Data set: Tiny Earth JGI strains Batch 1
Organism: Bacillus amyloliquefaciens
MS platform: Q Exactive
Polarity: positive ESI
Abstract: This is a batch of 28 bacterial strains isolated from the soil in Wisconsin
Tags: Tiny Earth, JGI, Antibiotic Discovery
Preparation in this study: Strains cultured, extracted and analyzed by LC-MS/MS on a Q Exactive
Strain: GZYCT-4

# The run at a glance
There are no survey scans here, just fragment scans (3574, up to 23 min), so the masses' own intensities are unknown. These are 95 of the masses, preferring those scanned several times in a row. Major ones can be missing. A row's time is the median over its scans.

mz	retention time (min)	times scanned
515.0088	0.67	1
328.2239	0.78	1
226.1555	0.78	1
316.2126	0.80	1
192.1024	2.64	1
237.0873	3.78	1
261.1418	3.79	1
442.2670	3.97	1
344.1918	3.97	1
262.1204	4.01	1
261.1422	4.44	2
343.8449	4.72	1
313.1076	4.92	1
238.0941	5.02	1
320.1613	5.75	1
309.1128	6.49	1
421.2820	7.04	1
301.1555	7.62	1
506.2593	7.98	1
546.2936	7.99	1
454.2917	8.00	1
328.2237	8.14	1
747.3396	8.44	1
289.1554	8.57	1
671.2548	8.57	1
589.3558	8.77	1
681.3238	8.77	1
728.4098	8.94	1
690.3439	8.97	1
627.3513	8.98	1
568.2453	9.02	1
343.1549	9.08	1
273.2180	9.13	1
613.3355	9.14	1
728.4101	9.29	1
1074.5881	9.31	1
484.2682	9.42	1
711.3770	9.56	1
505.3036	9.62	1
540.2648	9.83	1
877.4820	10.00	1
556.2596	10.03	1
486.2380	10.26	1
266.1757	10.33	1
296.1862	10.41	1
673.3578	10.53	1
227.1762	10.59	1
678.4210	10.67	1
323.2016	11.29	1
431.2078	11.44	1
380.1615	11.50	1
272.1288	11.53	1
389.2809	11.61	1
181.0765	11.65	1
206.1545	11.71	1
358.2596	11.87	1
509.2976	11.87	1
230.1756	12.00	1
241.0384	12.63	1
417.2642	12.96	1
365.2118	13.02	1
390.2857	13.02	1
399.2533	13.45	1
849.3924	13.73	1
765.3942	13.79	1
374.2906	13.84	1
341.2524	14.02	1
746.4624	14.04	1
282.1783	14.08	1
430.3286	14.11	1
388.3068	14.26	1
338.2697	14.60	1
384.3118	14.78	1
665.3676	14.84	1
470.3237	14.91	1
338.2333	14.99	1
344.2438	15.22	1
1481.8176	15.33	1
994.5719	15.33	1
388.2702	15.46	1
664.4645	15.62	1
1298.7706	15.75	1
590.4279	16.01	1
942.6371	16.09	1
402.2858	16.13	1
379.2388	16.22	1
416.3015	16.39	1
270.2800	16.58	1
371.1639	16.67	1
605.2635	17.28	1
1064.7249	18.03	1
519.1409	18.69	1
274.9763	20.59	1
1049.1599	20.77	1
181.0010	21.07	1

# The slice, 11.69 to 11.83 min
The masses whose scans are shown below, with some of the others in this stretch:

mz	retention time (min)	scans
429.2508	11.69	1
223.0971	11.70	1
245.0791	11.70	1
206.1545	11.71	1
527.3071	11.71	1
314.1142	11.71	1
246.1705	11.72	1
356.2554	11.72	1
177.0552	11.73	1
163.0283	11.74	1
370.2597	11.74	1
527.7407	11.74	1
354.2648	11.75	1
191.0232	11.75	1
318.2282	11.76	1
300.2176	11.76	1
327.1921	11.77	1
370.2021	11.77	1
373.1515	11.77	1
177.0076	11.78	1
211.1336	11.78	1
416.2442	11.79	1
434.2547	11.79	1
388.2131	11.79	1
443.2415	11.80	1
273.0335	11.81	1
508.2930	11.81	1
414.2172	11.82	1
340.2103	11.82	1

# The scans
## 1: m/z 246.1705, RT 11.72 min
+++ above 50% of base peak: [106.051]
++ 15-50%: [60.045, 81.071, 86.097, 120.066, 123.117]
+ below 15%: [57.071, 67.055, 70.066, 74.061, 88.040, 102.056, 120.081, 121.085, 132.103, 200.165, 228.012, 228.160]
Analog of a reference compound (CCCCCCCCCC(=O)N=C(CO)C(=O)O); mass difference -12.0000, -C. Likely C12H23NO4, observed as [M+H]+. The link is tentative.
Peak formulas, by exact mass: 57.071 C4H9+; 60.045 C2H6NO+; 67.055 C5H7+; 81.071 C6H9+; 88.040 C3H6NO2+; 106.051 C3H8NO3+; 123.117 C9H15+

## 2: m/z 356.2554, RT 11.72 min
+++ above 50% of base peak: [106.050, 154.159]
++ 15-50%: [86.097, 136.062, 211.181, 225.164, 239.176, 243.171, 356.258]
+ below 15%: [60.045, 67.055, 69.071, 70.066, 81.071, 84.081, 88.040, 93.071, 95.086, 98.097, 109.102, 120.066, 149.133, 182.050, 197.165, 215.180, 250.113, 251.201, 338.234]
Ranked ion formulas (unconfirmed): C18H34N3O4+ 0.39. Small ions: 154.159 C10H20N+, 136.062 C5H6N5+, 106.050 C3H8NO3+, 98.097 C6H12N+, 95.086 C7H11+, 88.040 C3H6NO2+, 84.081 C5H10N+, 81.071 C6H9+. Often a marker: 136.062 (protonated adenine); isomers are possible.

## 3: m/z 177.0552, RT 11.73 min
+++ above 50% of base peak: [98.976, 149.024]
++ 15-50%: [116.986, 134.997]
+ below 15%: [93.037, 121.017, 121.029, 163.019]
[M+H-H2O]+ of C10H10O4; best candidate, uncertain: Monoethyl phthalate, CCOC(=O)c1ccccc1C(=O)O. Much of the strong signal is not assigned to this ion.

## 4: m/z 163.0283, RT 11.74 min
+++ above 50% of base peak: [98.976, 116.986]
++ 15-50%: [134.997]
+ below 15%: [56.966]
Likely inorganic or metal-containing ion.

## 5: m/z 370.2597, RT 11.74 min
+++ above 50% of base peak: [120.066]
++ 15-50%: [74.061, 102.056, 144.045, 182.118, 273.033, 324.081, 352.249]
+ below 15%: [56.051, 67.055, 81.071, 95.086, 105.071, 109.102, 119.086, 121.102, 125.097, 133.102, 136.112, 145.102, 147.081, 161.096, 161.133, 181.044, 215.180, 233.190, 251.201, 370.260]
Composition C20H36NO5+; not identified further. Class: Carboxylic acids and derivatives.
Peak formulas, by exact mass: 56.051 C3H6N+; 67.055 C5H7+; 74.061 C3H8NO+; 81.071 C6H9+; 95.086 C7H11+; 102.056 C4H8NO2+; 109.102 C8H13+; 119.086 C9H11+; 120.066 C4H10NO3+; 133.102 C10H13+; 136.112 C9H14N+; 144.045 C9H6NO+; 145.102 C11H13+; 161.096 C11H13O+; 161.133 C12H17+; 182.118 C10H16NO2+; 251.201 C16H27O2+; 352.249 C20H34NO4+; 370.260 precursor

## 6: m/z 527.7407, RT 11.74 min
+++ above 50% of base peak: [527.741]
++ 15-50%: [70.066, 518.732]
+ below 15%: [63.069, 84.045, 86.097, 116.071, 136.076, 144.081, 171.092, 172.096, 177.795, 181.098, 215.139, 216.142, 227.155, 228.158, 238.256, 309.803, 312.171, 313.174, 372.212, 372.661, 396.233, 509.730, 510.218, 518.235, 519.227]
Mass differences fit H2O to 509.730. Small ions: 171.092 C11H11N2+, 144.081 C10H10N+, 136.076 C8H10NO+, 116.071 C5H10NO2+, 86.097 C5H12N+, 84.045 C4H6NO+. Often a marker: 86.097 (leucine or isoleucine immonium); isomers are possible.

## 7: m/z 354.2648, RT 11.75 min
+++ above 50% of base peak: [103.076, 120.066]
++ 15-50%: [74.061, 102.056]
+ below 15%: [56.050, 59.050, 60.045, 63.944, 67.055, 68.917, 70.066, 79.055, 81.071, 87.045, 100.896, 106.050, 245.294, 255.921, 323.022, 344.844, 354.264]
Likely formula C20H35NO4 ([M+H]+, ion C20H36NO4+).
Peak formulas, by exact mass: 56.050 C3H6N+; 59.050 C3H7O+; 70.066 C4H8N+; 74.061 C3H8NO+; 81.071 C6H9+; 87.045 C4H7O2+; 102.056 C4H8NO2+; 103.076 C5H11O2+; 106.050 C3H8NO3+; 120.066 C4H10NO3+; 354.264 precursor

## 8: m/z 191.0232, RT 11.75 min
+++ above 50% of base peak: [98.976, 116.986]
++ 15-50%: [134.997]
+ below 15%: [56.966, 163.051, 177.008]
Likely calcium adduct ion: CaC5H11O5+.

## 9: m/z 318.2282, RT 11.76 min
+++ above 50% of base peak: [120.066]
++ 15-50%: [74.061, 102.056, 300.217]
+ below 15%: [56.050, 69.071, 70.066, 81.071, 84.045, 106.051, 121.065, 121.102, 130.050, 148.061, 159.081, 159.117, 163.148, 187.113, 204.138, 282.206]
Likely formula C16H31NO5 ([M+H]+, ion C16H32NO5+). Class: Carboxylic acids and derivatives.
Peak formulas, by exact mass: 56.050 C3H6N+; 70.066 C4H8N+; 74.061 C3H8NO+; 102.056 C4H8NO2+; 106.051 C3H8NO3+; 120.066 C4H10NO3+; 121.065 C8H9O+; 130.050 C5H8NO3+; 148.061 C5H10NO4+; 187.113 C13H15O+; 204.138 C13H18NO+; 300.217 C16H30NO4+

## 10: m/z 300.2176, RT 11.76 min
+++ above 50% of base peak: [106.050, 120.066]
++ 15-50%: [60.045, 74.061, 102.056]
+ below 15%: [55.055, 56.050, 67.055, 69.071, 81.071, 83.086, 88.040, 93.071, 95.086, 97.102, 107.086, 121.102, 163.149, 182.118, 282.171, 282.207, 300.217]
Appears at about the same time as scan 9, and together they fit one molecule, C16H31NO5, as [M+H]+ there and [M+H-H2O]+ here. The ion is then C16H30NO4+.
Peak formulas, by exact mass: 56.050 C3H6N+; 60.045 C2H6NO+; 67.055 C5H7+; 69.071 C5H9+; 74.061 C3H8NO+; 81.071 C6H9+; 83.086 C6H11+; 88.040 C3H6NO2+; 95.086 C7H11+; 102.056 C4H8NO2+; 106.050 C3H8NO3+; 107.086 C8H11+; 120.066 C4H10NO3+; 121.102 C9H13+; 282.207 C16H28NO3+; 300.217 precursor

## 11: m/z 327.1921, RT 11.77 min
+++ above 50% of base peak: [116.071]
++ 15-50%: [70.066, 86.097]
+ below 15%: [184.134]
Likely formula C16H26N2O5 ([M+H]+, ion C16H27N2O5+). Class: Carboxylic acids and derivatives.
Peak formulas, by exact mass: 70.066 C4H8N+; 86.097 C5H12N+; 116.071 C5H10NO2+; 184.134 C10H18NO2+

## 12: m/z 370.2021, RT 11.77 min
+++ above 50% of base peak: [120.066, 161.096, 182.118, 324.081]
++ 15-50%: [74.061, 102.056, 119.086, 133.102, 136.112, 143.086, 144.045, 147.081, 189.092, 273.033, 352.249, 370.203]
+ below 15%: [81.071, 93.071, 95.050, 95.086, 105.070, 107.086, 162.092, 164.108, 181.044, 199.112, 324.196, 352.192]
Composition C22H28NO4+; not identified further.
Peak formulas, by exact mass: 74.061 C3H8NO+; 81.071 C6H9+; 93.071 C7H9+; 95.050 C6H7O+; 95.086 C7H11+; 102.056 C4H8NO2+; 105.070 C8H9+; 107.086 C8H11+; 119.086 C9H11+; 120.066 C4H10NO3+; 133.102 C10H13+; 136.112 C9H14N+; 143.086 C11H11+; 144.045 C9H6NO+; 147.081 C10H11O+; 161.096 C11H13O+; 162.092 C10H12NO+; 164.108 C10H14NO+; 182.118 C10H16NO2+; 189.092 C12H13O2+; 199.112 C14H15O+; 324.196 C21H26NO2+; 352.192 C22H26NO3+; 370.203 precursor

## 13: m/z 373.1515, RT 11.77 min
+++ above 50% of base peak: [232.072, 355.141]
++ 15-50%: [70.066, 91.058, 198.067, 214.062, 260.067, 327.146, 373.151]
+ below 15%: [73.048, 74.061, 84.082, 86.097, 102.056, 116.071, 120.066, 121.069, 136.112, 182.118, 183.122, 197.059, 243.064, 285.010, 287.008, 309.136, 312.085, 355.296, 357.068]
Likely formula C18H20N4O5 ([M+H]+, ion C18H21N4O5+). Class: Carboxylic acids and derivatives.
Peak formulas, by exact mass: 70.066 C4H8N+; 84.082 C5H10N+; 86.097 C5H12N+; 102.056 C4H8NO2+; 120.066 C4H10NO3+; 182.118 C10H16NO2+; 198.067 C11H8N3O+; 214.062 C11H8N3O2+; 232.072 C11H10N3O3+; 260.067 C12H10N3O4+; 327.146 C17H19N4O3+; 355.141 C18H19N4O4+; 373.151 precursor

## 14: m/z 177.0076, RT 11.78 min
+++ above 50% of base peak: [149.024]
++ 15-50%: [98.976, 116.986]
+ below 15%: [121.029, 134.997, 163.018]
Likely calcium adduct ion: CaC4H9O5+.

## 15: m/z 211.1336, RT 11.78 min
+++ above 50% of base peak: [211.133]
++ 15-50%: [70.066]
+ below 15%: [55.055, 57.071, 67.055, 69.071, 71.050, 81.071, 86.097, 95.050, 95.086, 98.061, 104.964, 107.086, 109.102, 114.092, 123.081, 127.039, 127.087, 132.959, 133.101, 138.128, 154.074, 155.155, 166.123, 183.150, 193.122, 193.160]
Small ions: 138.128 C9H16N+, 109.102 C8H13+, 95.086 C7H11+, 86.097 C5H12N+. Often a marker: 86.097 (leucine or isoleucine immonium); isomers are possible.

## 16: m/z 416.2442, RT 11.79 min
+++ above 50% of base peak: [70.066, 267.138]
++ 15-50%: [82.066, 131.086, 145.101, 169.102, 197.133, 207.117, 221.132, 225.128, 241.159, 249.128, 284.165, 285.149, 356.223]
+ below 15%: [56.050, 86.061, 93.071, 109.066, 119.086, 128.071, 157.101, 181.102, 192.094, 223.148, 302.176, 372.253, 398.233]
Tentative composition C24H34NO5+.
Peak formulas, by exact mass: 56.050 C3H6N+; 70.066 C4H8N+; 82.066 C5H8N+; 86.061 C4H8NO+; 93.071 C7H9+; 109.066 C7H9O+; 119.086 C9H11+; 128.071 C6H10NO2+; 131.086 C10H11+; 145.101 C11H13+; 157.101 C12H13+; 169.102 C13H13+; 181.102 C14H13+; 197.133 C15H17+; 207.117 C16H15+; 221.132 C17H17+; 223.148 C17H19+; 225.128 C16H17O+; 241.159 C17H21O+; 267.138 C18H19O2+; 284.165 C18H22NO2+; 302.176 C18H24NO3+; 356.223 C22H30NO3+

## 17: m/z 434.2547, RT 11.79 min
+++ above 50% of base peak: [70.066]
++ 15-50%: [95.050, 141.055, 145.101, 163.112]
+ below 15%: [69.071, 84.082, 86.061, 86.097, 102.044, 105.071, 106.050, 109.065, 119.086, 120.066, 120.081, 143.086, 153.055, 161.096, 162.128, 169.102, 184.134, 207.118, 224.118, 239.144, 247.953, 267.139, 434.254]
Tentative composition C24H36NO6+.
Peak formulas, by exact mass: 69.071 C5H9+; 70.066 C4H8N+; 84.082 C5H10N+; 86.061 C4H8NO+; 86.097 C5H12N+; 95.050 C6H7O+; 105.071 C8H9+; 106.050 C3H8NO3+; 109.065 C7H9O+; 119.086 C9H11+; 120.066 C4H10NO3+; 120.081 C8H10N+; 141.055 C7H9O3+; 143.086 C11H11+; 145.101 C11H13+; 153.055 C8H9O3+; 161.096 C11H13O+; 162.128 C11H16N+; 163.112 C11H15O+; 169.102 C13H13+; 184.134 C10H18NO2+; 207.118 C16H15+; 239.144 C17H19O+; 434.254 precursor

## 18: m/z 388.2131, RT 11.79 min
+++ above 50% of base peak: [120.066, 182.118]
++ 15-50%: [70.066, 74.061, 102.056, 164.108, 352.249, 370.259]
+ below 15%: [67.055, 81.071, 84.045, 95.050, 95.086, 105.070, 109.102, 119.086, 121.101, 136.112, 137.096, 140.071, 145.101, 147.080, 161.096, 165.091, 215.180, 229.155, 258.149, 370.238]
Composition C22H30NO5+; not identified further. This ion alone may not settle the call.
Peak formulas, by exact mass: 70.066 C4H8N+; 74.061 C3H8NO+; 81.071 C6H9+; 95.086 C7H11+; 102.056 C4H8NO2+; 109.102 C8H13+; 119.086 C9H11+; 120.066 C4H10NO3+; 136.112 C9H14N+; 140.071 C7H10NO2+; 161.096 C11H13O+; 164.108 C10H14NO+; 165.091 C10H13O2+; 182.118 C10H16NO2+

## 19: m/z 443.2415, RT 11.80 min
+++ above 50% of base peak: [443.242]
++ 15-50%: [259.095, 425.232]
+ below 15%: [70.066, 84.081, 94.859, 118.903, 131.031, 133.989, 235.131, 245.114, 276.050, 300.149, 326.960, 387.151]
Mass differences fit H2O to 425.232. Small ions: 84.081 C5H10N+.

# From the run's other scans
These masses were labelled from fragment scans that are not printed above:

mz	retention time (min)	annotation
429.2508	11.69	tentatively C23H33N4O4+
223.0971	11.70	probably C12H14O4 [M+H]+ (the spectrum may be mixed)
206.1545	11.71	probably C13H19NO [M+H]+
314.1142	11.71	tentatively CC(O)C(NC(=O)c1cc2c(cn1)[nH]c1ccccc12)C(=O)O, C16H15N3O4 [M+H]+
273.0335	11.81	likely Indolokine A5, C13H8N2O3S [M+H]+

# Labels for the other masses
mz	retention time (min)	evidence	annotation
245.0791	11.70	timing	probably [M+Na]+ of the molecule that gives 223.0971 (C12H14O4)
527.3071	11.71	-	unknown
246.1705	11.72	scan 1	probably C12H23NO4 [M+H]+
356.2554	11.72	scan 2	unknown
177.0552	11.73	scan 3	tentatively Monoethyl phthalate, C10H10O4 [M+H-H2O]+ (the spectrum may be mixed), usually a lab contaminant
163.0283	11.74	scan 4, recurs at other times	probably an inorganic or metal-containing ion (perhaps background, or a peak's tail)
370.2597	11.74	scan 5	C20H36NO5+
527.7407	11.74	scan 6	unknown
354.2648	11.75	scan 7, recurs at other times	probably C20H35NO4 [M+H]+ (perhaps background, or a peak's tail)
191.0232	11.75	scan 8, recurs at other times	probably a calcium adduct ion (perhaps background, or a peak's tail)
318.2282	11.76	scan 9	probably C16H31NO5 [M+H]+
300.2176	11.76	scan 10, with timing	probably [M+H-H2O]+ of the molecule that gives 318.2282 (C16H31NO5)
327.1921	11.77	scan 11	probably C16H26N2O5 [M+H]+
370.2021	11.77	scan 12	C22H28NO4+
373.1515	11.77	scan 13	probably C18H20N4O5 [M+H]+
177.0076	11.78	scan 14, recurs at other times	probably a calcium adduct ion (perhaps background, or a peak's tail)
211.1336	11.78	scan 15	unknown
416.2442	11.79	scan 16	tentatively C24H34NO5+
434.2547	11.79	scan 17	tentatively C24H36NO6+
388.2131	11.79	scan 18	probably C22H30NO5+
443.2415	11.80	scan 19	unknown
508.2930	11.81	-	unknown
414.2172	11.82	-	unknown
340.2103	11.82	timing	probably [M+Na]+ of the molecule that gives 318.2282 (C16H31NO5)

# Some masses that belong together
- At 11.70 min, 2 masses probably come from one molecule, C12H14O4: 223.0971 [M+H]+ and 245.0791 [M+Na]+.
- At 11.76 min, 3 masses probably come from one molecule, C16H31NO5: 318.2282 [M+H]+, 340.2103 [M+Na]+ and 300.2176 [M+H-H2O]+.